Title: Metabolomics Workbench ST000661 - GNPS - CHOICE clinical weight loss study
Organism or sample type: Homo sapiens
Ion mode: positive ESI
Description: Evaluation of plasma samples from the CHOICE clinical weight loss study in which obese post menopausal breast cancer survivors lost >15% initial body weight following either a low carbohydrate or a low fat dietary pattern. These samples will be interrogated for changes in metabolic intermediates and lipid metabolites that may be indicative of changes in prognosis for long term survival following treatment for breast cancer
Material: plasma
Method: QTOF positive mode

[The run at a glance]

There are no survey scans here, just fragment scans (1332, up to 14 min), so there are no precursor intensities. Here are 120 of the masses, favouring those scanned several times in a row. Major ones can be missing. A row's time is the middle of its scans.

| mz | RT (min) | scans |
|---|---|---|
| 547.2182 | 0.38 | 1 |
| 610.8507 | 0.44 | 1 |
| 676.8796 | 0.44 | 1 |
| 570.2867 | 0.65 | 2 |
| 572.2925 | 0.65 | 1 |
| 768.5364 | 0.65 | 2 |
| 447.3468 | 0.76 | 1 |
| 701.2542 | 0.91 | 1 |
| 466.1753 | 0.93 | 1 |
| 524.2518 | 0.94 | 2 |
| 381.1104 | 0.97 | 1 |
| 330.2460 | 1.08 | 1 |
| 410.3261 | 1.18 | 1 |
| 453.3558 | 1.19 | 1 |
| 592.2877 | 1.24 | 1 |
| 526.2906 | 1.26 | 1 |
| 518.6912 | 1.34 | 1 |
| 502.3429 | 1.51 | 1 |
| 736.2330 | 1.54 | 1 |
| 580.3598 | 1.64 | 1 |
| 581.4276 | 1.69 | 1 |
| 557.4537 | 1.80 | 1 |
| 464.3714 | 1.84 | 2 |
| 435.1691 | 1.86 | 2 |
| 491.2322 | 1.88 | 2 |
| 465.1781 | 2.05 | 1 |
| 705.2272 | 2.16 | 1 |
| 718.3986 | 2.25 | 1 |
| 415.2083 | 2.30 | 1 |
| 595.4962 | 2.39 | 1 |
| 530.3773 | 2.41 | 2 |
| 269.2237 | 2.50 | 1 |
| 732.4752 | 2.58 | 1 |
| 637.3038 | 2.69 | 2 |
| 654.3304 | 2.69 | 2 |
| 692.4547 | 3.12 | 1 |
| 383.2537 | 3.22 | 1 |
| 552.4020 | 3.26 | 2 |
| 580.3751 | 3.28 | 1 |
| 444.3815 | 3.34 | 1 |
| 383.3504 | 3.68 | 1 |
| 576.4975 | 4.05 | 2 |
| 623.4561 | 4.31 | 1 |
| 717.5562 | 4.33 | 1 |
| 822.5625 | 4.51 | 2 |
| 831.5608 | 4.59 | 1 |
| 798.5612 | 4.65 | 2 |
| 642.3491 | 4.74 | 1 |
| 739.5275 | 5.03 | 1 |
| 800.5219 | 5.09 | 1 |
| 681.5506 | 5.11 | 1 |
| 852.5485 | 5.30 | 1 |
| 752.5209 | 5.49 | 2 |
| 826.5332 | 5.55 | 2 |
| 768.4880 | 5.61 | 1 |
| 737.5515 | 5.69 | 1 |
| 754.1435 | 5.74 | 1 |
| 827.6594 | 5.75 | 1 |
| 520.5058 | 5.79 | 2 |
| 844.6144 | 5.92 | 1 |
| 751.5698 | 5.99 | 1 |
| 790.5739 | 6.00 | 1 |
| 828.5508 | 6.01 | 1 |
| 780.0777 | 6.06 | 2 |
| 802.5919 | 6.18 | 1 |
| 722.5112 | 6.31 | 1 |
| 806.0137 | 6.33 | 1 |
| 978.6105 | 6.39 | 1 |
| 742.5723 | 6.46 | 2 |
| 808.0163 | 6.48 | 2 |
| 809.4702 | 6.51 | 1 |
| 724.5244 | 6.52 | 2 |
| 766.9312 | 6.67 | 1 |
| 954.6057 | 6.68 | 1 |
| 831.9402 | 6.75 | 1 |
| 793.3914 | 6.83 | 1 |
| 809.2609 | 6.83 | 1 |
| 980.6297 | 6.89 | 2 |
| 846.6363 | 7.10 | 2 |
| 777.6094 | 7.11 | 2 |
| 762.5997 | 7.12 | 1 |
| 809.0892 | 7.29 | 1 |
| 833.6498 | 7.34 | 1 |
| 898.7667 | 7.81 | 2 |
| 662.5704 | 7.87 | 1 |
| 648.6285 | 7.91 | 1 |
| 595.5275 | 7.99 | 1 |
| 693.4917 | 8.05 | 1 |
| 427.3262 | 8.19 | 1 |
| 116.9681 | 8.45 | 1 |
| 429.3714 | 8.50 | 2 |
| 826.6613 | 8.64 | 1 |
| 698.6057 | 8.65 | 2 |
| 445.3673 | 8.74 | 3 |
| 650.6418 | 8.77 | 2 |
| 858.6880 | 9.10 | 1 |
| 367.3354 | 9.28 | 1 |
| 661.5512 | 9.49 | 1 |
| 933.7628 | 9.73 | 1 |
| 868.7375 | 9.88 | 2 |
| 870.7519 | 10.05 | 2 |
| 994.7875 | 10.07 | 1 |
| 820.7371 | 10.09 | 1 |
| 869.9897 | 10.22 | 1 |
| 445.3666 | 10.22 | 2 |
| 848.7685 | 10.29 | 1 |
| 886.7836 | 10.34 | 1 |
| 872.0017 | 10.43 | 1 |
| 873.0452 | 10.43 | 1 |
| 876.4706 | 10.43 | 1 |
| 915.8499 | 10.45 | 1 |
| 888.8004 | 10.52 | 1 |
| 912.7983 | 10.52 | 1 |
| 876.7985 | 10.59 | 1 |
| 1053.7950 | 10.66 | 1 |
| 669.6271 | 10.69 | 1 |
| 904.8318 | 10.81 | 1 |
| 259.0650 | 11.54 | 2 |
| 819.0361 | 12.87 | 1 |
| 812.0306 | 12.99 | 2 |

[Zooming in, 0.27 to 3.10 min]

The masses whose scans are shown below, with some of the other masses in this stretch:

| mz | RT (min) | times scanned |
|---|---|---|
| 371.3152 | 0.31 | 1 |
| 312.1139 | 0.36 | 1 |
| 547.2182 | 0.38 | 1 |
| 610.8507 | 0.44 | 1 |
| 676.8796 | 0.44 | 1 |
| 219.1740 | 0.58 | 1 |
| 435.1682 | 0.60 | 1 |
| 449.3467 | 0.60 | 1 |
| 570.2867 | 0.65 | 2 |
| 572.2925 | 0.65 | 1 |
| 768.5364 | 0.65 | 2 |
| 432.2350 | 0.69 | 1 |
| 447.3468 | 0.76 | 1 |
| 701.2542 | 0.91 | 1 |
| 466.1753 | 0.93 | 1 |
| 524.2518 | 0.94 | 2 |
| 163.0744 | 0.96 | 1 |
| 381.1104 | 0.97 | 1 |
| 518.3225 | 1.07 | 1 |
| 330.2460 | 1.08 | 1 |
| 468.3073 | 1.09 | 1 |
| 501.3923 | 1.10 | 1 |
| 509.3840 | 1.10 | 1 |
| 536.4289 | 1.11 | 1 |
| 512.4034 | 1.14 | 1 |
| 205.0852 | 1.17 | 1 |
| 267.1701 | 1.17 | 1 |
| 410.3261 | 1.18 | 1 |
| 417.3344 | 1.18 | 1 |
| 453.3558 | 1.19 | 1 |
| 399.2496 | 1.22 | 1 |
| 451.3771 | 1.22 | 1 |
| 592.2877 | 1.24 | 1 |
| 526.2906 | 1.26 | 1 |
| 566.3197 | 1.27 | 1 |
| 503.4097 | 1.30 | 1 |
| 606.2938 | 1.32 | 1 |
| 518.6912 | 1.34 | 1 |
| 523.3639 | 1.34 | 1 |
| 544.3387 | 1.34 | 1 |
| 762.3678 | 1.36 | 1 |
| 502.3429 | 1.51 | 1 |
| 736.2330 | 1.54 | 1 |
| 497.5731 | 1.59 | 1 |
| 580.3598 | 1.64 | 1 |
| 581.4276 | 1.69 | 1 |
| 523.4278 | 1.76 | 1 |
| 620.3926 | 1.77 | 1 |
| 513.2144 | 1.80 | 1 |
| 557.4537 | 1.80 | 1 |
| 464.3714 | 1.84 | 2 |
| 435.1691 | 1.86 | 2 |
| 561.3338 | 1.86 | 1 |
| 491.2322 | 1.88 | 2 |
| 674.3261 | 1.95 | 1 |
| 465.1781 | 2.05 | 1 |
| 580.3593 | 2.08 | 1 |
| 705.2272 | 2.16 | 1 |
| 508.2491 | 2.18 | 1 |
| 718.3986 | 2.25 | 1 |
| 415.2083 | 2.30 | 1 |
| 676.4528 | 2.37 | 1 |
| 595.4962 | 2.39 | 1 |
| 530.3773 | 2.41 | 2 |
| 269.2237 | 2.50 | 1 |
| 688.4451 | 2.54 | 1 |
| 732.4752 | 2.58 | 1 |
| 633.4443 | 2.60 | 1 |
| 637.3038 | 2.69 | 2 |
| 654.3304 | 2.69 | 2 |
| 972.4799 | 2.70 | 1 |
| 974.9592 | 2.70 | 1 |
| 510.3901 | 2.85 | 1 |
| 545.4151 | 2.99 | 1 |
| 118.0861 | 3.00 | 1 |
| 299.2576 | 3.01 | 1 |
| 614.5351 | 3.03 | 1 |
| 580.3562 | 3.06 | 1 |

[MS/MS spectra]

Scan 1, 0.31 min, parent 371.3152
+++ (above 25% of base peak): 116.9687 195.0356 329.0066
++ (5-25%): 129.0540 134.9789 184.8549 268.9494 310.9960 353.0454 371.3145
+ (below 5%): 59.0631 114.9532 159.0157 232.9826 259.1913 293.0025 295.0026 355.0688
Tentative composition C22H43O4+. The call may need more than this one scan. Much of the strong signal is not assigned to this ion.

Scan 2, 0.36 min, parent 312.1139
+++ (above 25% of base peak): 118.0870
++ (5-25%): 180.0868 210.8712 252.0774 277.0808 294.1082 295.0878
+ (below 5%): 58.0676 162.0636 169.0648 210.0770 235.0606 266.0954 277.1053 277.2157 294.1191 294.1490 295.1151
Neutral losses: NH3 to 295.0878. By mass alone: 118.0870 C5H12NO2+. Ranked ion formulas (unconfirmed): C18H19NO2P+ 0.48. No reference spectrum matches.

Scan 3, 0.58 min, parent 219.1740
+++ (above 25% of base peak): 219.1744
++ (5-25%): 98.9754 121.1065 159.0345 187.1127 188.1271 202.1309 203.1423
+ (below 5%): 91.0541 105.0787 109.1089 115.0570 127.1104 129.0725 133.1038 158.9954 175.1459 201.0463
Tentative composition C15H23O+. The call may need more than this one scan.

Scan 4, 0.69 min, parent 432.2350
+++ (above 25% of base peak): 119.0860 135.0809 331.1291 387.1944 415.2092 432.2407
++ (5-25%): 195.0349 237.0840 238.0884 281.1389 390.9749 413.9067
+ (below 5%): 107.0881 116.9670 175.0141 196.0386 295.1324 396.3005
Neutral losses: NH3 to 415.2092. By mass alone: 135.0809 C9H11O+, 119.0860 C9H11+. No formula scored well. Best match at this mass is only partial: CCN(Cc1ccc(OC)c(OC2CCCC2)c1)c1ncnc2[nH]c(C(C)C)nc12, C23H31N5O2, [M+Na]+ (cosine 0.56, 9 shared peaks).

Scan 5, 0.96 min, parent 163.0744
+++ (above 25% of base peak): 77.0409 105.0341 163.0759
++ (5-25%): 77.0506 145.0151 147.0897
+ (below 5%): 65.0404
C10H11O2+; most likely C10H10O2 as [M+H]+. No structure assigned. Confidence 0.95.
Chance of each structure for C10H10O2 [M+H]+: Benzoylacetone, CC(=O)CC(=O)c1ccccc1, p=0.40; cyclopropyl benzoate, O=C(OC1CC1)c1ccccc1, p=0.05; 1-(7-methoxycyclohepta-1,3,4,6-tetraen-1-yl)ethanone, COC1=CC=C=CC=C1C(C)=O, p=0.04; not listed, p=0.51
Peaks: 105.0341 = C7H5O+; 163.0759 = C10H11O2+ (precursor)

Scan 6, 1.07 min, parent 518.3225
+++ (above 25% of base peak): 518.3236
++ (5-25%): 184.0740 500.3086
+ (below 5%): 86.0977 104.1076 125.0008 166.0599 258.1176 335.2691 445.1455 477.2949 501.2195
[M+H]+ of LPC 18:3, C26H48NO7P (rule-based lipid annotation). Double-bond position and branching are not determined.
Peaks: 104.1076 = C5H14NO+; 125.0008 = C2H6O4P+; 184.0740 = C5H15NO4P+; 518.3236 = C26H49NO7P+ (precursor)

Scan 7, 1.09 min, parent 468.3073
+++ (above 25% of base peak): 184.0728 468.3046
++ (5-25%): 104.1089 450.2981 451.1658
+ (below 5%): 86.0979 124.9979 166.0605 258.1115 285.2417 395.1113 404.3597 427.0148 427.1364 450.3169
Lipid LPC 14:0 (C22H46NO7P, [M+H]+), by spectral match. Branching and the place of the chain on the backbone are not determined.
Peaks: 184.0728 = C5H15NO4P+; 258.1115 = C8H21NO6P+; 285.2417 = C17H33O3+; 450.2981 = C22H45NO6P+; 468.3046 = C22H47NO7P+ (precursor)

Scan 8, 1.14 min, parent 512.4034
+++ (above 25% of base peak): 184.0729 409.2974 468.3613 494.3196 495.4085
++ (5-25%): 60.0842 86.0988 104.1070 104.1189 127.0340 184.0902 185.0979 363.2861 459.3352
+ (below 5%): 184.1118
By mass alone: 104.1189 C4H14N3+, 104.1070 C5H14NO+. No formula scored well. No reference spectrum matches.

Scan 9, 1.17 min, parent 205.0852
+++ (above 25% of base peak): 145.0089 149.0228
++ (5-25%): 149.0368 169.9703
C12H13O3+; most likely C12H12O3 as [M+H]+. No structure assigned. Confidence 0.77.
Chance of each structure for C12H14O4 [M+H-H2O]+: Monobutyl phthalate, CCCCOC(=O)c1ccccc1C(=O)O, p=0.11; not listed, p=0.89
Peaks: 149.0228 = C8H5O3+

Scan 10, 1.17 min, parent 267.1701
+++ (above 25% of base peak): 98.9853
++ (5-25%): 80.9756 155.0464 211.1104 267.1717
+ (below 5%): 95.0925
Ranked ion formulas (unconfirmed): C14H28KO2+ 0.16. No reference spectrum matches.

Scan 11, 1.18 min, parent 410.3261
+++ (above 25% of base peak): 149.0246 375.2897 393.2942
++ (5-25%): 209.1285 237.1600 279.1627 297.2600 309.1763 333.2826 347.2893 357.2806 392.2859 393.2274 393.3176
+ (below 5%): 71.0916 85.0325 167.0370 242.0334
The ion is C24H44NO4+. This scan alone may not settle the call.

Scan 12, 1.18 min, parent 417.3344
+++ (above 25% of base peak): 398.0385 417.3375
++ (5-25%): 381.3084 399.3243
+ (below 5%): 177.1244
Tentative composition C27H45O3+.

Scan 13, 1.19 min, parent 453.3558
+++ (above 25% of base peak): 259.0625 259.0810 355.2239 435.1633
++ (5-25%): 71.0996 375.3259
Tentative composition C27H49O5+. This ion alone may not settle the call. Much of the strong signal is not assigned to this ion.

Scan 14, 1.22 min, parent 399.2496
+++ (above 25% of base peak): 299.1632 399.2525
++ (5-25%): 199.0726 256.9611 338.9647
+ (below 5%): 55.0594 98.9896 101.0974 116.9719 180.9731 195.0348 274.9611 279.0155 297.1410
Likely Tri(butoxyethyl)phosphate, CCCCOCCOP(=O)(OCCOCCCC)OCCOCCCC (C18H39O7P, [M+H]+). Confidence 0.78.
Chance of each structure for C18H39O7P [M+H]+: Tri(butoxyethyl)phosphate, CCCCOCCOP(=O)(OCCOCCCC)OCCOCCCC, p=0.78; not listed, p=0.22
Peaks: 199.0726 = C6H16O5P+; 299.1632 = C12H28O6P+; 399.2525 = C18H40O7P+ (precursor)

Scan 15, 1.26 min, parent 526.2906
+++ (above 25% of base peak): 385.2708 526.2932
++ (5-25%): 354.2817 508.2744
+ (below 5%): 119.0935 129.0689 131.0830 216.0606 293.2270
The ion is C27H45NO7P+. This scan alone may not settle the call.

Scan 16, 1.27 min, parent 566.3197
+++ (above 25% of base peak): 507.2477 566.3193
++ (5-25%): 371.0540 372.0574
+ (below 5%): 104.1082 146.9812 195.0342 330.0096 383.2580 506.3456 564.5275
C28H50NNaO7P+; most likely C28H50NO7P as [M+Na]+. No structure assigned. Confidence 0.97. Class: Glycerophospholipids.
Peaks: 146.9812 = C2H5NaO4P+; 507.2477 = C25H41NaO7P+; 566.3193 = C28H50NNaO7P+ (precursor)

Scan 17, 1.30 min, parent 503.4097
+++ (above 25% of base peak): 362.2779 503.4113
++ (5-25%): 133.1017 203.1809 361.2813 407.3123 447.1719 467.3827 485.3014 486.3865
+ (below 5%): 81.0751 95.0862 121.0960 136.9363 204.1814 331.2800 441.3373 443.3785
Neutral losses: NH3 to 486.3865. By mass alone: 133.1017 C10H13+. No formula scored well. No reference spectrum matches.

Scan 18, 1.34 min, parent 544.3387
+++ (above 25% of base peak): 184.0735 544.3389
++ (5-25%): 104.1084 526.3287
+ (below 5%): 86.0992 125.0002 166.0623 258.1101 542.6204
Comes out with scan 16, and together they fit one molecule, C28H50NO7P, as [M+Na]+ there and [M+H]+ here. Fragments are those of a lysophosphatidylcholine. Mass fits LPC 20:4, C28H50NO7P, as [M+H]+. Double-bond position and branching are not determined.
Peaks: 125.0002 = C2H6O4P+; 184.0735 = C5H15NO4P+; 526.3287 = C28H49NO6P+; 544.3389 = C28H51NO7P+ (precursor)

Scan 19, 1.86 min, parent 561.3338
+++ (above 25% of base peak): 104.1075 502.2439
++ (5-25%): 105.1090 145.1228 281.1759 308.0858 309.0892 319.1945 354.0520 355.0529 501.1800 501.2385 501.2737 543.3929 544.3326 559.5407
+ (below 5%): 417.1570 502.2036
By mass alone: 145.1228 C8H17O2+, 104.1075 C5H14NO+. Possible markers: 104.1075 (choline). No formula scored well. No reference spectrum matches.

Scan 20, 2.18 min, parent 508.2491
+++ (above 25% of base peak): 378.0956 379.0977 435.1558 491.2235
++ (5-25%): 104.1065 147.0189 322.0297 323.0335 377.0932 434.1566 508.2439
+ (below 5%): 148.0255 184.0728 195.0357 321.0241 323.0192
Tentative composition C23H42NO7P2+. The selected precursor is its M+2 isotope peak.

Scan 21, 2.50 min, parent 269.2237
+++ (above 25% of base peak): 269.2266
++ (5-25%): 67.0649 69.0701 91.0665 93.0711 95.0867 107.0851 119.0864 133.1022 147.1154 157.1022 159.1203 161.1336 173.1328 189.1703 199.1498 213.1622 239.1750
Neutral losses: C4H8 to 213.1622. By mass alone: 161.1336 C12H17+, 133.1022 C10H13+, 119.0864 C9H11+, 107.0851 C8H11+, 69.0701 C5H9+. No formula scored well. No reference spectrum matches.

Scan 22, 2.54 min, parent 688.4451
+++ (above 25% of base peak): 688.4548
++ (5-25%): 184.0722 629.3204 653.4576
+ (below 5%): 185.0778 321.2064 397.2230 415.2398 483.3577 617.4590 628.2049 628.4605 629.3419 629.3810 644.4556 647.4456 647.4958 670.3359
Tentative composition C36H65NO9P+. The selected precursor is its M+2 isotope peak.

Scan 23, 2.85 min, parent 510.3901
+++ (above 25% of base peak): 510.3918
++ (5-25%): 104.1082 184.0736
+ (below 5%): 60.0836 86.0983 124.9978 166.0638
Tentative composition C26H57NO6P+. This ion alone may not settle the call. Confidence 0.74.
Peaks: 104.1082 = C5H14NO+; 166.0638 = C5H13NO3P+; 184.0736 = C5H15NO4P+; 510.3918 = C26H57NO6P+ (precursor)

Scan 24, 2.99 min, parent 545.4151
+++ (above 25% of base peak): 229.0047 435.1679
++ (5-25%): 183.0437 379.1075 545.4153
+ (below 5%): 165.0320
Tentative composition C32H58NaO5+. This ion alone may not settle the call. Much of the strong signal is not assigned to this ion.

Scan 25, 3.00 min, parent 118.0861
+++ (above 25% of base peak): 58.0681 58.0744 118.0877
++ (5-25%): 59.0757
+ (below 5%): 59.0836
The ion is C5H12NO2+.

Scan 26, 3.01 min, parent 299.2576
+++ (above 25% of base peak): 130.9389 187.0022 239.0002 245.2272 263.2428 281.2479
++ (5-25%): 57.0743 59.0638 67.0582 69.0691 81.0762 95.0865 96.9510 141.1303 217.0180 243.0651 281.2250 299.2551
The ion is C18H35O3+. This scan alone may not settle the call. Much of the strong signal is not assigned to this ion.

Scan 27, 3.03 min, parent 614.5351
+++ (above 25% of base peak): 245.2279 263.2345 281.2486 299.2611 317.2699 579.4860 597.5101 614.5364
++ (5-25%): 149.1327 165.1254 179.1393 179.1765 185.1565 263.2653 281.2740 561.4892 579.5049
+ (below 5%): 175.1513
The ion is C36H72NO6+. Confidence 0.95.
Peaks: 149.1327 = C11H17+; 245.2279 = C18H29+; 281.2486 = C18H33O2+; 299.2611 = C21H33N+•; 317.2699 = C18H37O4+; 561.4892 = C36H65O4+; 597.5101 = C36H69O6+; 614.5364 = C36H72NO6+ (precursor)

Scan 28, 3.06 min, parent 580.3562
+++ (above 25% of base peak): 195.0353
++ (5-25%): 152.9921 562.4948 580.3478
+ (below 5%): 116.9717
Ranked ion formulas (unconfirmed): C26H56NNaO9P+ 0.11. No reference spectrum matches.

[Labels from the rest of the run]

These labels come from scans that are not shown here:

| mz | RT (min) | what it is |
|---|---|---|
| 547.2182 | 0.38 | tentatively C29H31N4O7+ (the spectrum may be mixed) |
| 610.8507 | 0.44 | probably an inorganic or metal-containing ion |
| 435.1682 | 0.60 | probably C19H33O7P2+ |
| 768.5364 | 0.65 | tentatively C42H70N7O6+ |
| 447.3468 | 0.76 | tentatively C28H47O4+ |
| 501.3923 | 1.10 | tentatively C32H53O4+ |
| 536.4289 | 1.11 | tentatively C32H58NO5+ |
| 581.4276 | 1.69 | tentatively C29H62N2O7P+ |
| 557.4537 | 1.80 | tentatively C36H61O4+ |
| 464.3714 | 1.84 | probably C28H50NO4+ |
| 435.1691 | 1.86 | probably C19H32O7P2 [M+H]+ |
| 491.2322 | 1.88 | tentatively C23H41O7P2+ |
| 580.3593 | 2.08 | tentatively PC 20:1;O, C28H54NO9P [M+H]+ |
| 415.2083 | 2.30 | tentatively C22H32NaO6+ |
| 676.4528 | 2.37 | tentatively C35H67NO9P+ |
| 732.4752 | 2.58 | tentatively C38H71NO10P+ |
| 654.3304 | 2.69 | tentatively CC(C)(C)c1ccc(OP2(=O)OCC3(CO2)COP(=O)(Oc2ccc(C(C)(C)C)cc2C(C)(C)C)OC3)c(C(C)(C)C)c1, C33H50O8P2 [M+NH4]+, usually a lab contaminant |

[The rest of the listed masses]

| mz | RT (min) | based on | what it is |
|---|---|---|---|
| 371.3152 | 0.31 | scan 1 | tentatively C22H43O4+ (the spectrum may be mixed) |
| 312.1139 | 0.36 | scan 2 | no label |
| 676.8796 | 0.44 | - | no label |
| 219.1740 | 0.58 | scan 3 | tentatively C15H23O+ |
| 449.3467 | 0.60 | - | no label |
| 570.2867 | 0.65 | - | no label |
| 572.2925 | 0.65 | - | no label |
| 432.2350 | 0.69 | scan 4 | no label |
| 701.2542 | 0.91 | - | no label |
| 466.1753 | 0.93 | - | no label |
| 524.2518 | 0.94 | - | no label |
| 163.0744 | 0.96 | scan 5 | probably C10H10O2 [M+H]+ |
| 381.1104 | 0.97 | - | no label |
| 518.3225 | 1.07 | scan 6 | LPC 18:3, C26H48NO7P [M+H]+ |
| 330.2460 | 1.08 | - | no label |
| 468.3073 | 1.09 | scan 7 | putatively LPC 14:0, C22H46NO7P [M+H]+ |
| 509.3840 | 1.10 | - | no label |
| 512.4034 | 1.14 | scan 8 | no label |
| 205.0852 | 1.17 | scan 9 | probably C12H12O3 [M+H]+ |
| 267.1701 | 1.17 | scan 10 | no label |
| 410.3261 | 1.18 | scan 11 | probably C24H44NO4+ |
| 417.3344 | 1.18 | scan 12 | tentatively C27H45O3+ |
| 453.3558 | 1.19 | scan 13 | tentatively C27H49O5+ (the spectrum may be mixed) |
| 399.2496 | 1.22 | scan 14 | likely Tri(butoxyethyl)phosphate, C18H39O7P [M+H]+, usually a lab contaminant |
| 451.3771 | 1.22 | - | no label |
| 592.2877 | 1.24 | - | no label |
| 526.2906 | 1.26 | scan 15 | probably C27H45NO7P+ |
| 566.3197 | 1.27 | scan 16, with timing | probably [M+Na]+ of the molecule that gives 544.3387 (LPC 20:4) |
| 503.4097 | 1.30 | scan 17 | no label |
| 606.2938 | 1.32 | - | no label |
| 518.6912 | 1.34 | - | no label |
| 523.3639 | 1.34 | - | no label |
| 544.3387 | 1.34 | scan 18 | LPC 20:4, C28H50NO7P [M+H]+ |
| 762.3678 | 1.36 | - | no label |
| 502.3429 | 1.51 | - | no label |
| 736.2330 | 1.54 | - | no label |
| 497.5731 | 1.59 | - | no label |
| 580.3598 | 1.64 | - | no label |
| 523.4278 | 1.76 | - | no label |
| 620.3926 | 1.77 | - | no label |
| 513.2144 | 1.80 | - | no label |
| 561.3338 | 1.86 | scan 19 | no label |
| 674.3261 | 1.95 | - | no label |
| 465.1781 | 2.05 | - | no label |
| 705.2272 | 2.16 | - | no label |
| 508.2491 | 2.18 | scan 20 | perhaps an isotope peak of C23H42NO7P2+ |
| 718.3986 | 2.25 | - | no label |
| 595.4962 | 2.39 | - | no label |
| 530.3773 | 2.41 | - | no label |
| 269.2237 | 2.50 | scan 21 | no label |
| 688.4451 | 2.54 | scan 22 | perhaps an isotope peak of C36H65NO9P+ |
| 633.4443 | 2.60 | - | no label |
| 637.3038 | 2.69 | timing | probably [M+H]+ of the molecule that gives 654.3304 (C33H50O8P2), usually a lab contaminant |
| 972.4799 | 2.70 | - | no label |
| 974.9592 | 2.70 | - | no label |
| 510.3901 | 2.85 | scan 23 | tentatively C26H57NO6P+ |
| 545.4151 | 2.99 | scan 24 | tentatively C32H58NaO5+ (the spectrum may be mixed) |
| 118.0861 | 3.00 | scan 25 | probably C5H12NO2+ |
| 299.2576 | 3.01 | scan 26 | probably C18H35O3+ (the spectrum may be mixed) |
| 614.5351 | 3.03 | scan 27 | C36H72NO6+ |
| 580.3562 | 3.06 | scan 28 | no label |

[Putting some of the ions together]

- At 1.34 min, 2 masses probably come from one molecule, LPC 20:4 (C28H50NO7P): 544.3387 [M+H]+ and 566.3197 [M+Na]+.
- At 2.69 min, 2 masses probably come from one molecule, tentatively CC(C)(C)c1ccc(OP2(=O)OCC3(CO2)COP(=O)(Oc2ccc(C(C)(C)C)cc2C(C)(C)C)OC3)c(C(C)(C)C)c1 (C33H50O8P2), usually a lab contaminant: 654.3304 [M+NH4]+ and 637.3038 [M+H]+.